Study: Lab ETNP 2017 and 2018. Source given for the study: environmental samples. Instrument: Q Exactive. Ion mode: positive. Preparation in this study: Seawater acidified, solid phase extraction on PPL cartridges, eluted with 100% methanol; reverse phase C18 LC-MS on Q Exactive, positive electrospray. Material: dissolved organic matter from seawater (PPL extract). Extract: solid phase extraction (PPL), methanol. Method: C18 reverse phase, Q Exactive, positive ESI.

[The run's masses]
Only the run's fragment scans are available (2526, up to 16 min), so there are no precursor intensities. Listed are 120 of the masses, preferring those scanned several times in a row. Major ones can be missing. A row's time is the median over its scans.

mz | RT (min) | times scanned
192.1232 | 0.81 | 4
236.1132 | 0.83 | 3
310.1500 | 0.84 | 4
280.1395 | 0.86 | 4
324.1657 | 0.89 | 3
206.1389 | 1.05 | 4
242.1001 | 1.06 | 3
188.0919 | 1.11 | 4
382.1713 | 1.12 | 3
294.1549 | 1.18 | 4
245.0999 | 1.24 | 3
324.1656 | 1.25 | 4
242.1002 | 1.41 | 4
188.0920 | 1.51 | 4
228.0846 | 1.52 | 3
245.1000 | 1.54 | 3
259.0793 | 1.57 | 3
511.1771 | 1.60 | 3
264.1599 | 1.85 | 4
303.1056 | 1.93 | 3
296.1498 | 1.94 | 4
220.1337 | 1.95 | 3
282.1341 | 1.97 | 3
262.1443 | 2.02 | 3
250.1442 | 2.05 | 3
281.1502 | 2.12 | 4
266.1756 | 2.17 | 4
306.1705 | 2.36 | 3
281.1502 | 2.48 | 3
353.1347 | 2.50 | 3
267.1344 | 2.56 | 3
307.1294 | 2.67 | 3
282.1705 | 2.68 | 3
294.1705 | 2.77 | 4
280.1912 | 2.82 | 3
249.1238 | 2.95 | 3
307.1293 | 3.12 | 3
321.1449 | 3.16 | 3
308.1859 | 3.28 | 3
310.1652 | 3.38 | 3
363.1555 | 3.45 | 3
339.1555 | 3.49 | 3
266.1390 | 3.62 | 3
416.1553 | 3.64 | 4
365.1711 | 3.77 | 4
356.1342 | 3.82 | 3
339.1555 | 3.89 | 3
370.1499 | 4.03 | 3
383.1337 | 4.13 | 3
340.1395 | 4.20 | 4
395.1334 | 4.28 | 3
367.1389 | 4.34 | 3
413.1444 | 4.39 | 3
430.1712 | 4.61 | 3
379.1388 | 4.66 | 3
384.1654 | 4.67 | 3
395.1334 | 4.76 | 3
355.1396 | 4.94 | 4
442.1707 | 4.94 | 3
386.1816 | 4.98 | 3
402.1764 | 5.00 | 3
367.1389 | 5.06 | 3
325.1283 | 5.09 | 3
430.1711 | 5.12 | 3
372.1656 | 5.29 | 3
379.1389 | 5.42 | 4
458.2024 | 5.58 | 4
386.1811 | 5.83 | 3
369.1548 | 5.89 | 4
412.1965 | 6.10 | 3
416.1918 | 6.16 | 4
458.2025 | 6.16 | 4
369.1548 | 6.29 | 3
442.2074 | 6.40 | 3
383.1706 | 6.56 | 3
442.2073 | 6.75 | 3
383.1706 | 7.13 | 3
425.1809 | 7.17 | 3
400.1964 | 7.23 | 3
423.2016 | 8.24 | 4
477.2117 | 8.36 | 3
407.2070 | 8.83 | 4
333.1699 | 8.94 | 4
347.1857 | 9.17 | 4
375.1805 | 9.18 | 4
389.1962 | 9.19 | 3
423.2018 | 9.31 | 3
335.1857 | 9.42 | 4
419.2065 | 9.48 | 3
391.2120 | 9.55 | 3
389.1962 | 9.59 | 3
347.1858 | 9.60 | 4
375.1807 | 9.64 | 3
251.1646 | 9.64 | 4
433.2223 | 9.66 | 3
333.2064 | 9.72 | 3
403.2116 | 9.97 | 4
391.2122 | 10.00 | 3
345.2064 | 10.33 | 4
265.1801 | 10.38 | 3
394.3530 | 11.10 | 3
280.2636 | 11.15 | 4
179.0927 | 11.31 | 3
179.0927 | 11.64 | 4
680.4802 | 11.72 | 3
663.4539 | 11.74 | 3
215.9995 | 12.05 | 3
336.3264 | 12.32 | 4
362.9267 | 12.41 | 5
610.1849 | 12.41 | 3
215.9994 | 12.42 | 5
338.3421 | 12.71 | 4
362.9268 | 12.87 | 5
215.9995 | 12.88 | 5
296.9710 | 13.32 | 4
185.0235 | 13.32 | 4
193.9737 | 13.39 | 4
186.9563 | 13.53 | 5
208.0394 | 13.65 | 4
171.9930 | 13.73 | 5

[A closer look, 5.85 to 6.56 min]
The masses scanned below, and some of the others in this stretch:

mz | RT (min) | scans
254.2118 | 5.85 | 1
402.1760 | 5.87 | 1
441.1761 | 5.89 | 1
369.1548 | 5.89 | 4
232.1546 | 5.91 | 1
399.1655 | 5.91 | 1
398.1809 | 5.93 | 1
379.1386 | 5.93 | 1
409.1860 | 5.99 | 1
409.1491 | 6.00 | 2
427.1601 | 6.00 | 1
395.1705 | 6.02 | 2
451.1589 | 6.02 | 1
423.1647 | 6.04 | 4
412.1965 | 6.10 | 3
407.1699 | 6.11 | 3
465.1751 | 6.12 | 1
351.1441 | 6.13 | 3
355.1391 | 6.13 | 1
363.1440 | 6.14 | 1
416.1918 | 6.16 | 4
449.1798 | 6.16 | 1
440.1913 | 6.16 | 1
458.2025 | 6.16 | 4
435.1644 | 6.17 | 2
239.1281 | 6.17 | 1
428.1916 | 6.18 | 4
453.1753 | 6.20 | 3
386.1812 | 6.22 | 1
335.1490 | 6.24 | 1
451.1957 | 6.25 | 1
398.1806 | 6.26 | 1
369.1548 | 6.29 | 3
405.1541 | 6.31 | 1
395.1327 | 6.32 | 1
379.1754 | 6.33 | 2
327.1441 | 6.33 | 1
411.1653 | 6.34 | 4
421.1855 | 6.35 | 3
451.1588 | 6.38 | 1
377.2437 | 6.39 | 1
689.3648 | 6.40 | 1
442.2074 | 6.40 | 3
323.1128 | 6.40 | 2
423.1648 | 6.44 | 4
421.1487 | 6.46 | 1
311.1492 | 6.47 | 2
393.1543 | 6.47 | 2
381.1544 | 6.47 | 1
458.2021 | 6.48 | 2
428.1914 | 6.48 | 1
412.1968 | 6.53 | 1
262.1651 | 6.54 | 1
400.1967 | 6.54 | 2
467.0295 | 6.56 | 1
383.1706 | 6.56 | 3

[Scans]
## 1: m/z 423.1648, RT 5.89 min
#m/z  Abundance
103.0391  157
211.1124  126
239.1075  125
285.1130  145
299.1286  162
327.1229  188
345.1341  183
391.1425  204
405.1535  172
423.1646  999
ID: Likely formula C21H26O9 ([M+H]+, ion C21H27O9+). Confidence 0.86.
Annotated peaks:
  423.1646 = precursor
  405.1535 = C21H25O8+ (loss of H2O)
  345.1341 = C19H21O6+ (loss of C2H6O3)
  327.1229 = C19H19O5+
  299.1286 = C18H19O4+
  285.1130 = C17H17O4+
  239.1075 = C16H15O2+
  211.1124 = C15H15O+
  103.0391 = C4H7O3+

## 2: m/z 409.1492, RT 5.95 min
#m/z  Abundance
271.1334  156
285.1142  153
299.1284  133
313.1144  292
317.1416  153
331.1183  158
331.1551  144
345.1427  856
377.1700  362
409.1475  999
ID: No confident formula. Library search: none.

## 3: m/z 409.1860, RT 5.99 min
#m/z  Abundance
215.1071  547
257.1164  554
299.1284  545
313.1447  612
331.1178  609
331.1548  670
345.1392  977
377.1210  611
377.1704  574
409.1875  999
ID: Likely formula C21H28O8 ([M+H]+, ion C21H29O8+). Confidence 0.90.
Annotated peaks:
  409.1875 = precursor
  331.1548 = C19H23O5+ (loss of C2H6O3)
  331.1178 = C18H19O6+
  313.1447 = C19H21O4+
  299.1284 = C18H19O4+
  215.1071 = C14H15O2+

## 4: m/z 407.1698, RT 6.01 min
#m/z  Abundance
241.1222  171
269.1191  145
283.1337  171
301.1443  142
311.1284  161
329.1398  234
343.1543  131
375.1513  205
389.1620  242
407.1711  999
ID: Likely formula C21H26O8 ([M+H]+, ion C21H27O8+). Confidence 0.92.
Annotated peaks:
  407.1711 = precursor
  343.1543 = C20H23O5+ (loss of CH2O2 + H2O)
  329.1398 = C19H21O5+ (loss of C2H6O3)
  311.1284 = C19H19O4+
  301.1443 = C18H21O4+
  283.1337 = C18H19O3+
  241.1222 = C16H17O2+

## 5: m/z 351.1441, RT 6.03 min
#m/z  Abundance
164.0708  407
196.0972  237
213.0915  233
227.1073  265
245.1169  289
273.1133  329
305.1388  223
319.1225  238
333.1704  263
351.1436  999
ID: Likely formula C18H22O7 ([M+H]+, ion C18H23O7+). Confidence 0.81.
Annotated peaks:
  351.1436 = precursor
  305.1388 = C17H21O5+ (loss of CH2O2)
  273.1133 = C16H17O4+ (loss of C2H6O3)
  245.1169 = C15H17O3+
  227.1073 = C15H15O2+
  213.0915 = C14H13O2+

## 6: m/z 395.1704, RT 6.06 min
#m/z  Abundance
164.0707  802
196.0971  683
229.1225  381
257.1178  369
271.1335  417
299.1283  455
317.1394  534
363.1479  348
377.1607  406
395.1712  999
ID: Likely formula C20H26O8 ([M+H]+, ion C20H27O8+). Confidence 0.96.
Annotated peaks:
  395.1712 = precursor
  377.1607 = C20H25O7+ (loss of H2O)
  317.1394 = C18H21O5+ (loss of C2H6O3)
  299.1283 = C18H19O4+
  271.1335 = C17H19O3+
  257.1178 = C16H17O3+
  229.1225 = C15H17O2+

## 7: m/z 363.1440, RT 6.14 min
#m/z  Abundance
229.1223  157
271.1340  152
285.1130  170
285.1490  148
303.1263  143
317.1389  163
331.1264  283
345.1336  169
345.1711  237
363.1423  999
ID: Likely formula C19H22O7 ([M+H]+, ion C19H23O7+). Confidence 0.81.
Annotated peaks:
  363.1423 = precursor
  345.1336 = C19H21O6+ (loss of H2O)
  317.1389 = C18H21O5+ (loss of CH2O2)
  285.1490 = C18H21O3+ (loss of CH2O4)
  285.1130 = C17H17O4+ (loss of C2H6O3)
  271.1340 = C17H19O3+ (loss of C2H4O4)
  229.1223 = C15H17O2+

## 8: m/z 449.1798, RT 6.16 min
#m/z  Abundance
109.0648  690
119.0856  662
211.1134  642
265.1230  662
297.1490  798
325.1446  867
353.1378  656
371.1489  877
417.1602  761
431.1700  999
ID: Likely metal adduct ion. Confidence 0.62.

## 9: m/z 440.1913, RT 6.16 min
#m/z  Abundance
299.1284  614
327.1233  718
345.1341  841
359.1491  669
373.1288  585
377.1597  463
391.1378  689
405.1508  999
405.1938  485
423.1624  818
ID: Likely formula C21H26O9 ([M+NH4]+, ion C21H30NO9+). Confidence 0.97.
Annotated peaks:
  377.1597 = C20H25O7+ (loss of CH5NO2)
  373.1288 = C20H21O7+
  359.1491 = C20H23O6+
  345.1341 = C19H21O6+
  327.1233 = C19H19O5+
  299.1284 = C18H19O4+

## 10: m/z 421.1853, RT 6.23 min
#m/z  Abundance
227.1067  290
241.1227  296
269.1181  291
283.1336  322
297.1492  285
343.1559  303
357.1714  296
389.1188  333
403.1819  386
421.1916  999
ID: Tentative composition C22H29O8+. Confidence 0.60.
Annotated peaks:
  357.1714 = C21H25O5+ (loss of CH2O2 + H2O)
  297.1492 = C19H21O3+
  283.1336 = C18H19O3+
  269.1181 = C17H17O3+
  241.1227 = C16H17O2+
  227.1067 = C15H15O2+

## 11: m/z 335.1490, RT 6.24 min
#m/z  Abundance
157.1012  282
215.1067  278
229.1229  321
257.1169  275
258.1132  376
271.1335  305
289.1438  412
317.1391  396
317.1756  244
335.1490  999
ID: Likely formula C18H22O6 ([M+H]+, ion C18H23O6+). Confidence 0.72.
Annotated peaks:
  335.1490 = precursor
  317.1391 = C18H21O5+ (loss of H2O)
  289.1438 = C17H21O4+ (loss of CH2O2)
  271.1335 = C17H19O3+ (loss of CH2O2 + H2O)
  257.1169 = C16H17O3+ (loss of C2H6O3)
  229.1229 = C15H17O2+
  215.1067 = C14H15O2+
  157.1012 = C12H13+

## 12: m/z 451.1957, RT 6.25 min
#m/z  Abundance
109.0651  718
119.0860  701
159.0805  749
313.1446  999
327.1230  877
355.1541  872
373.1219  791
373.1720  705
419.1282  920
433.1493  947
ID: Composition C23H31O9+; not identified further. A better scan would help confirm this. Confidence 0.91.
Annotated peaks:
  355.1541 = C21H23O5+
  313.1446 = C19H21O4+
  159.0805 = C11H11O+
  119.0860 = C9H11+
  109.0651 = C7H9O+

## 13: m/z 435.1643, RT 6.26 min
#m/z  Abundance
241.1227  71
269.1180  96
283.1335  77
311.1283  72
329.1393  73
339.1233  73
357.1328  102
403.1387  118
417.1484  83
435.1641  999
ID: Likely metal adduct ion. Confidence 0.58.

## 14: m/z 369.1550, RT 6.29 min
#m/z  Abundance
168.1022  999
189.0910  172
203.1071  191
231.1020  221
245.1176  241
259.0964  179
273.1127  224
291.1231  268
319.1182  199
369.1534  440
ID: Likely formula C18H24O8 ([M+H]+, ion C18H25O8+). Confidence 0.88.
Annotated peaks:
  369.1534 = precursor
  319.1182 = C17H19O6+
  291.1231 = C16H19O5+ (loss of C2H6O3)
  273.1127 = C16H17O4+
  259.0964 = C15H15O4+
  245.1176 = C15H17O3+
  231.1020 = C14H15O3+
  203.1071 = C13H15O2+
  189.0910 = C12H13O2+

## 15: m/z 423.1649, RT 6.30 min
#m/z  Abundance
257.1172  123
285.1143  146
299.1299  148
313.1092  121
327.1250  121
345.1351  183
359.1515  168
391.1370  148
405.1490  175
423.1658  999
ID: Composition C21H27O9+; not identified further. A better scan would help confirm this.

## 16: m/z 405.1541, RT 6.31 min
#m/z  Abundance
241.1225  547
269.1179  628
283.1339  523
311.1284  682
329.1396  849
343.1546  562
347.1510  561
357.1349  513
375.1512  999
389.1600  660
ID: Reads as calcium adduct ion (CaC15H29N2O8+). Confidence 0.59.

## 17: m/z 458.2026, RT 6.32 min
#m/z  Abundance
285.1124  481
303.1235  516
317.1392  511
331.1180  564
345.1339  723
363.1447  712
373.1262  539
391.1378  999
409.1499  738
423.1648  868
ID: Likely formula C21H28O10 ([M+NH4]+, ion C21H32NO10+). Confidence 0.95.
Annotated peaks:
  423.1648 = C21H27O9+ (loss of H2O + NH3)
  409.1499 = C20H25O9+
  363.1447 = C19H23O7+
  345.1339 = C19H21O6+
  331.1180 = C18H19O6+
  317.1392 = C18H21O5+

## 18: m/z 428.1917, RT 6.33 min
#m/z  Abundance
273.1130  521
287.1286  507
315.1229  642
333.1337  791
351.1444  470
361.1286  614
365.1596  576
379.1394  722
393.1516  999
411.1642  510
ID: Likely formula C20H26O9 ([M+NH4]+, ion C20H30NO9+). Confidence 0.95.
Annotated peaks:
  411.1642 = C20H27O9+ (loss of NH3)
  379.1394 = C19H23O8+
  365.1596 = C19H25O7+ (loss of CH5NO2)
  361.1286 = C19H21O7+
  351.1444 = C18H23O7+ (loss of C2H7NO2)
  333.1337 = C18H21O6+
  315.1229 = C18H19O5+
  287.1286 = C17H19O4+

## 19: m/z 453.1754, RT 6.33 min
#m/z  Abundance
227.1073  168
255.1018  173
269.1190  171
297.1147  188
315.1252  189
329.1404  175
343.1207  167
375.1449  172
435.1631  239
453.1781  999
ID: Tentative composition C22H29O10+.

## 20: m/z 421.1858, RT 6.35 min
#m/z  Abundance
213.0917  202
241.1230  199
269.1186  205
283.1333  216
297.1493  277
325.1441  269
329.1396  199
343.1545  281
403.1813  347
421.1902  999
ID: Likely formula C22H28O8 ([M+H]+, ion C22H29O8+). Confidence 0.89.
Annotated peaks:
  421.1902 = precursor
  343.1545 = C20H23O5+ (loss of C2H6O3)
  329.1396 = C19H21O5+ (loss of C3H8O3)
  325.1441 = C20H21O4+
  297.1493 = C19H21O3+
  283.1333 = C18H19O3+
  269.1186 = C17H17O3+
  241.1230 = C16H17O2+
  213.0917 = C14H13O2+

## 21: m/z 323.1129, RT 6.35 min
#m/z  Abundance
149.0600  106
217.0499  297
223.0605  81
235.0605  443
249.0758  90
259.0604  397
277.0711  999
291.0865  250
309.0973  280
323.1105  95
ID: Likely formula C16H18O7 ([M+H]+, ion C16H19O7+). Confidence 0.88.
Annotated peaks:
  323.1105 = precursor
  309.0973 = C15H17O7+ (loss of CH2)
  291.0865 = C15H15O6+ (loss of CH4O)
  277.0711 = C14H13O6+ (loss of C2H6O)
  259.0604 = C14H11O5+
  249.0758 = C13H13O5+ (loss of C3H6O2)
  235.0605 = C12H11O5+ (loss of C4H8O2)
  223.0605 = C11H11O5+
  217.0499 = C12H9O4+
  149.0600 = C9H9O2+

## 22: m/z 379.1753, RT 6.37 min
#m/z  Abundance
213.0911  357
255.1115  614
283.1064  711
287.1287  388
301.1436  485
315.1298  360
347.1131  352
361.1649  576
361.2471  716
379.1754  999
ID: Likely formula C20H26O7 ([M+H]+, ion C20H27O7+). Confidence 0.94.
Annotated peaks:
  379.1754 = precursor
  361.1649 = C20H25O6+ (loss of H2O)
  301.1436 = C18H21O4+ (loss of C2H6O3)
  287.1287 = C17H19O4+ (loss of C3H8O3)
  213.0911 = C14H13O2+

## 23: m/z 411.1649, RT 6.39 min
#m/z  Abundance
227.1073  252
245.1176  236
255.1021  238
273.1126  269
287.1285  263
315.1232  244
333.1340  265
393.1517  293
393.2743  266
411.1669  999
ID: Likely formula C20H26O9 ([M+H]+, ion C20H27O9+). Confidence 0.87.
Annotated peaks:
  411.1669 = precursor
  333.1340 = C18H21O6+ (loss of C2H6O3)
  315.1232 = C18H19O5+
  287.1285 = C17H19O4+
  273.1126 = C16H17O4+
  245.1176 = C15H17O3+
  227.1073 = C15H15O2+

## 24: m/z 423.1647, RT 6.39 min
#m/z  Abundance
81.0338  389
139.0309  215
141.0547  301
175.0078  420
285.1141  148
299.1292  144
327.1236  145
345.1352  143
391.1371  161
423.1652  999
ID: Likely formula C21H26O9 ([M+H]+, ion C21H27O9+). Confidence 0.89.
Annotated peaks:
  423.1652 = precursor
  327.1236 = C19H19O5+
  299.1292 = C18H19O4+
  141.0547 = C7H9O3+
  81.0338 = C5H5O+

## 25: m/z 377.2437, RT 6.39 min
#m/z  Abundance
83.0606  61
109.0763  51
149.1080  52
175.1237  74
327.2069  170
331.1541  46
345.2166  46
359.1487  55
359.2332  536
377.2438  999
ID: Likely formula C21H32N2O4 ([M+H]+, ion C21H33N2O4+). Confidence 0.85.
Annotated peaks:
  377.2438 = precursor
  359.2332 = C21H31N2O3+ (loss of H2O)
  345.2166 = C20H29N2O3+ (loss of CH4O)
  327.2069 = C20H27N2O2+
  175.1237 = C11H15N2+
  149.1080 = C9H13N2+
  109.0763 = C6H9N2+
  83.0606 = C4H7N2+

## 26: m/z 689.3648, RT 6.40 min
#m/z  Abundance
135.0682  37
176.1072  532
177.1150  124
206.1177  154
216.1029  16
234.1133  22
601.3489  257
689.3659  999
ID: Formula candidates: C36H53N2O11+ 0.23. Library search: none.

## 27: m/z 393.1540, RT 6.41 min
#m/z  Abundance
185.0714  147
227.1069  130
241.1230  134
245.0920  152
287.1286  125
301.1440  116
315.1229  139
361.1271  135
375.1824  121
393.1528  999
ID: Tentative composition C20H25O8+. Confidence 0.56.
Annotated peaks:
  393.1528 = precursor
  315.1229 = C18H19O5+ (loss of C2H6O3)
  301.1440 = C18H21O4+ (loss of C2H4O4)
  287.1286 = C17H19O4+
  241.1230 = C16H17O2+
  227.1069 = C15H15O2+

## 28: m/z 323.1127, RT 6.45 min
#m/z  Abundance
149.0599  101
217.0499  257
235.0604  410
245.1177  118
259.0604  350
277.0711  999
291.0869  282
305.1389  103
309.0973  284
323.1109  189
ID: Likely formula C16H18O7 ([M+H]+, ion C16H19O7+). Confidence 0.87.
Annotated peaks:
  323.1109 = precursor
  309.0973 = C15H17O7+ (loss of CH2)
  291.0869 = C15H15O6+ (loss of CH4O)
  277.0711 = C14H13O6+ (loss of C2H6O)
  259.0604 = C14H11O5+
  245.1177 = C15H17O3+ (loss of CH2O4)
  235.0604 = C12H11O5+ (loss of C4H8O2)
  217.0499 = C12H9O4+
  149.0599 = C9H9O2+

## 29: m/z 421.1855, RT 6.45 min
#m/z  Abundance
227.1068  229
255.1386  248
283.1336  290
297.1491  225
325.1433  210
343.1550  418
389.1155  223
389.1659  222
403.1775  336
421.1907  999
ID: Likely formula C22H28O8 ([M+H]+, ion C22H29O8+). Confidence 0.89.
Annotated peaks:
  421.1907 = precursor
  343.1550 = C20H23O5+ (loss of C2H6O3)
  325.1433 = C20H21O4+
  297.1491 = C19H21O3+
  283.1336 = C18H19O3+
  255.1386 = C17H19O2+
  227.1068 = C15H15O2+

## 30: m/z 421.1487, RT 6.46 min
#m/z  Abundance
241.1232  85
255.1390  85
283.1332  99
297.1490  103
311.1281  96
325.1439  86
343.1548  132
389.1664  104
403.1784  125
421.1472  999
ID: Tentative composition C19H26NaO9+. Another ion of the same compound would help confirm this. Confidence 0.57.
Annotated peaks:
  421.1472 = precursor
  283.1332 = C18H19O3+
  255.1390 = C17H19O2+
  241.1232 = C16H17O2+

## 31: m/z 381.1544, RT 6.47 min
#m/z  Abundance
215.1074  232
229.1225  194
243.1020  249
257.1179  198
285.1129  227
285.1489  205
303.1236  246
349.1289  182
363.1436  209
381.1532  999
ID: Reads as calcium adduct ion (CaC14H31NO6S+). Confidence 0.60.

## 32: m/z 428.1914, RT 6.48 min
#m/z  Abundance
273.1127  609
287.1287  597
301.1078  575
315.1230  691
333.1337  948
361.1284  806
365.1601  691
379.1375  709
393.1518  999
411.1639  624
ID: Likely formula C20H26O9 ([M+NH4]+, ion C20H30NO9+). Confidence 0.95.
Annotated peaks:
  365.1601 = C19H25O7+ (loss of CH5NO2)
  361.1284 = C19H21O7+
  333.1337 = C18H21O6+
  315.1230 = C18H19O5+
  301.1078 = C17H17O5+
  287.1287 = C17H19O4+

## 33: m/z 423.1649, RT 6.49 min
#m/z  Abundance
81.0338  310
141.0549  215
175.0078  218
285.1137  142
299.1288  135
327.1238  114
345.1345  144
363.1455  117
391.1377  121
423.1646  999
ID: Likely formula C21H26O9 ([M+H]+, ion C21H27O9+). Confidence 0.89.
Annotated peaks:
  423.1646 = precursor
  363.1455 = C19H23O7+ (loss of C2H4O2)
  345.1345 = C19H21O6+ (loss of C2H6O3)
  327.1238 = C19H19O5+
  299.1288 = C18H19O4+
  141.0549 = C7H9O3+
  81.0338 = C5H5O+

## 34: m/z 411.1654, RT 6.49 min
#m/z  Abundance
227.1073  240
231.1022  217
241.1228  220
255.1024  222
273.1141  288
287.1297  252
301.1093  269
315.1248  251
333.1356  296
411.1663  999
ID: Likely formula C20H26O9 ([M+H]+, ion C20H27O9+). Confidence 0.92.
Annotated peaks:
  411.1663 = precursor
  241.1228 = C16H17O2+
  231.1022 = C14H15O3+
  227.1073 = C15H15O2+

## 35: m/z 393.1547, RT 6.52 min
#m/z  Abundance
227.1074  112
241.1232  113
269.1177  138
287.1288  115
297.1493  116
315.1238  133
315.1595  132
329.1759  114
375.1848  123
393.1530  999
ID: Likely formula C20H24O8 ([M+H]+, ion C20H25O8+). Confidence 0.86.
Annotated peaks:
  393.1530 = precursor
  315.1595 = C19H23O4+ (loss of CH2O4)
  315.1238 = C18H19O5+ (loss of C2H6O3)
  297.1493 = C19H21O3+ (loss of CH4O5)
  287.1288 = C17H19O4+
  269.1177 = C17H17O3+
  241.1232 = C16H17O2+
  227.1074 = C15H15O2+

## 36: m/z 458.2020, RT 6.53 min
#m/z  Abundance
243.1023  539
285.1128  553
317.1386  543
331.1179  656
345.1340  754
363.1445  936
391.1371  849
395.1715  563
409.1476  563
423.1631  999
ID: Likely formula C21H28O10 ([M+NH4]+, ion C21H32NO10+). Confidence 0.96.
Annotated peaks:
  395.1715 = C20H27O8+ (loss of CH5NO2)
  363.1445 = C19H23O7+
  345.1340 = C19H21O6+
  331.1179 = C18H19O6+
  317.1386 = C18H21O5+
  243.1023 = C15H15O3+

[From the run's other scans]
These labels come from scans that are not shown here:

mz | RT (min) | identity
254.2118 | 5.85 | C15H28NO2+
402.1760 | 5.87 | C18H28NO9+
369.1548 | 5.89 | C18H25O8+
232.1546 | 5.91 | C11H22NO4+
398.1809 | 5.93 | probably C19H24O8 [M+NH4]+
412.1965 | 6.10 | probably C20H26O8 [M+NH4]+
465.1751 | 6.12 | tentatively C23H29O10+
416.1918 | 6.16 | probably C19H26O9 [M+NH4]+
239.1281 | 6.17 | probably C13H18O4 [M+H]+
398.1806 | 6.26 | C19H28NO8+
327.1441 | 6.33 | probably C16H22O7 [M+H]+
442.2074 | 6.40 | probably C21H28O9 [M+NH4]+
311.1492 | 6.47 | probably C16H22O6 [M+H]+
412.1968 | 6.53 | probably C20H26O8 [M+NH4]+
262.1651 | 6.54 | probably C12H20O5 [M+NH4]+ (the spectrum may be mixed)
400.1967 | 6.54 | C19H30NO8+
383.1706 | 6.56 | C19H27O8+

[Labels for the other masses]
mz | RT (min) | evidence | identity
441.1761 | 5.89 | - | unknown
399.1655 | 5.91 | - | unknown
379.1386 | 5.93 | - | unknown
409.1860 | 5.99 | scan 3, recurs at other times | probably C21H28O8 [M+H]+ (perhaps background, or a peak's tail)
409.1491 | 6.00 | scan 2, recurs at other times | unknown (perhaps background, or a peak's tail)
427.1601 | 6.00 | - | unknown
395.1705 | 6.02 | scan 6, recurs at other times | probably C20H26O8 [M+H]+ (perhaps background, or a peak's tail)
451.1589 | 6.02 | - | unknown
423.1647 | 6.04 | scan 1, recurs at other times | probably C21H26O9 [M+H]+ (perhaps background, or a peak's tail)
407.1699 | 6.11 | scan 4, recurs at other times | probably C21H26O8 [M+H]+ (perhaps background, or a peak's tail)
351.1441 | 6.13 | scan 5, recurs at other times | probably C18H22O7 [M+H]+ (perhaps background, or a peak's tail)
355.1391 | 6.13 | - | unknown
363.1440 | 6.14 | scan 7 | probably C19H22O7 [M+H]+
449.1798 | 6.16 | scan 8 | probably a metal adduct ion
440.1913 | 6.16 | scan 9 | probably C21H26O9 [M+NH4]+
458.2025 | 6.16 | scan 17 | probably C21H28O10 [M+NH4]+
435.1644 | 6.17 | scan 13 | probably a metal adduct ion
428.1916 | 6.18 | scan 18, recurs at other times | probably C20H26O9 [M+NH4]+ (perhaps background, or a peak's tail)
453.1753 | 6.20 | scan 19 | tentatively C22H29O10+
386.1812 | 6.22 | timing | probably [M+NH4]+ of the molecule that gives 369.1548 (C18H24O8)
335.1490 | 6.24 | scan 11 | probably C18H22O6 [M+H]+
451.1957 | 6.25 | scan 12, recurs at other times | probably C23H31O9+ (perhaps background, or a peak's tail)
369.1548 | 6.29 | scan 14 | probably C18H24O8 [M+H]+
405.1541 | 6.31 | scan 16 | probably a calcium adduct ion
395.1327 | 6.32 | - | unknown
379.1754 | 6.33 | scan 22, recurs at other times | probably C20H26O7 [M+H]+ (perhaps background, or a peak's tail)
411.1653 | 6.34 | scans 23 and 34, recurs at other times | probably C20H26O9 [M+H]+ (perhaps background, or a peak's tail)
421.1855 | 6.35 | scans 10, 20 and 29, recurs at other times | probably C22H28O8 [M+H]+ (perhaps background, or a peak's tail)
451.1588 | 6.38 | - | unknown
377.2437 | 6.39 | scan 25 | probably C21H32N2O4 [M+H]+
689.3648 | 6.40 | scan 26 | unknown
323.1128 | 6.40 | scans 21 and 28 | probably C16H18O7 [M+H]+
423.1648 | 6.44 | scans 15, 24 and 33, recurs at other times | probably C21H26O9 [M+H]+ (perhaps background, or a peak's tail)
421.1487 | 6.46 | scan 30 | tentatively C19H26NaO9+
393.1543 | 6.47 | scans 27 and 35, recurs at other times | probably C20H24O8 [M+H]+ (perhaps background, or a peak's tail)
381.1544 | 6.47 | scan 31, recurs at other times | probably a calcium adduct ion (perhaps background, or a peak's tail)
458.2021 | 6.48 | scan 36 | probably C21H28O10 [M+NH4]+
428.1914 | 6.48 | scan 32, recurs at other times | probably C20H26O9 [M+NH4]+ (perhaps background, or a peak's tail)
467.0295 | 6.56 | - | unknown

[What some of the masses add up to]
- At 6.29 min, 2 masses probably come from one molecule, C18H24O8: 369.1548 [M+H]+ and 386.1812 [M+NH4]+.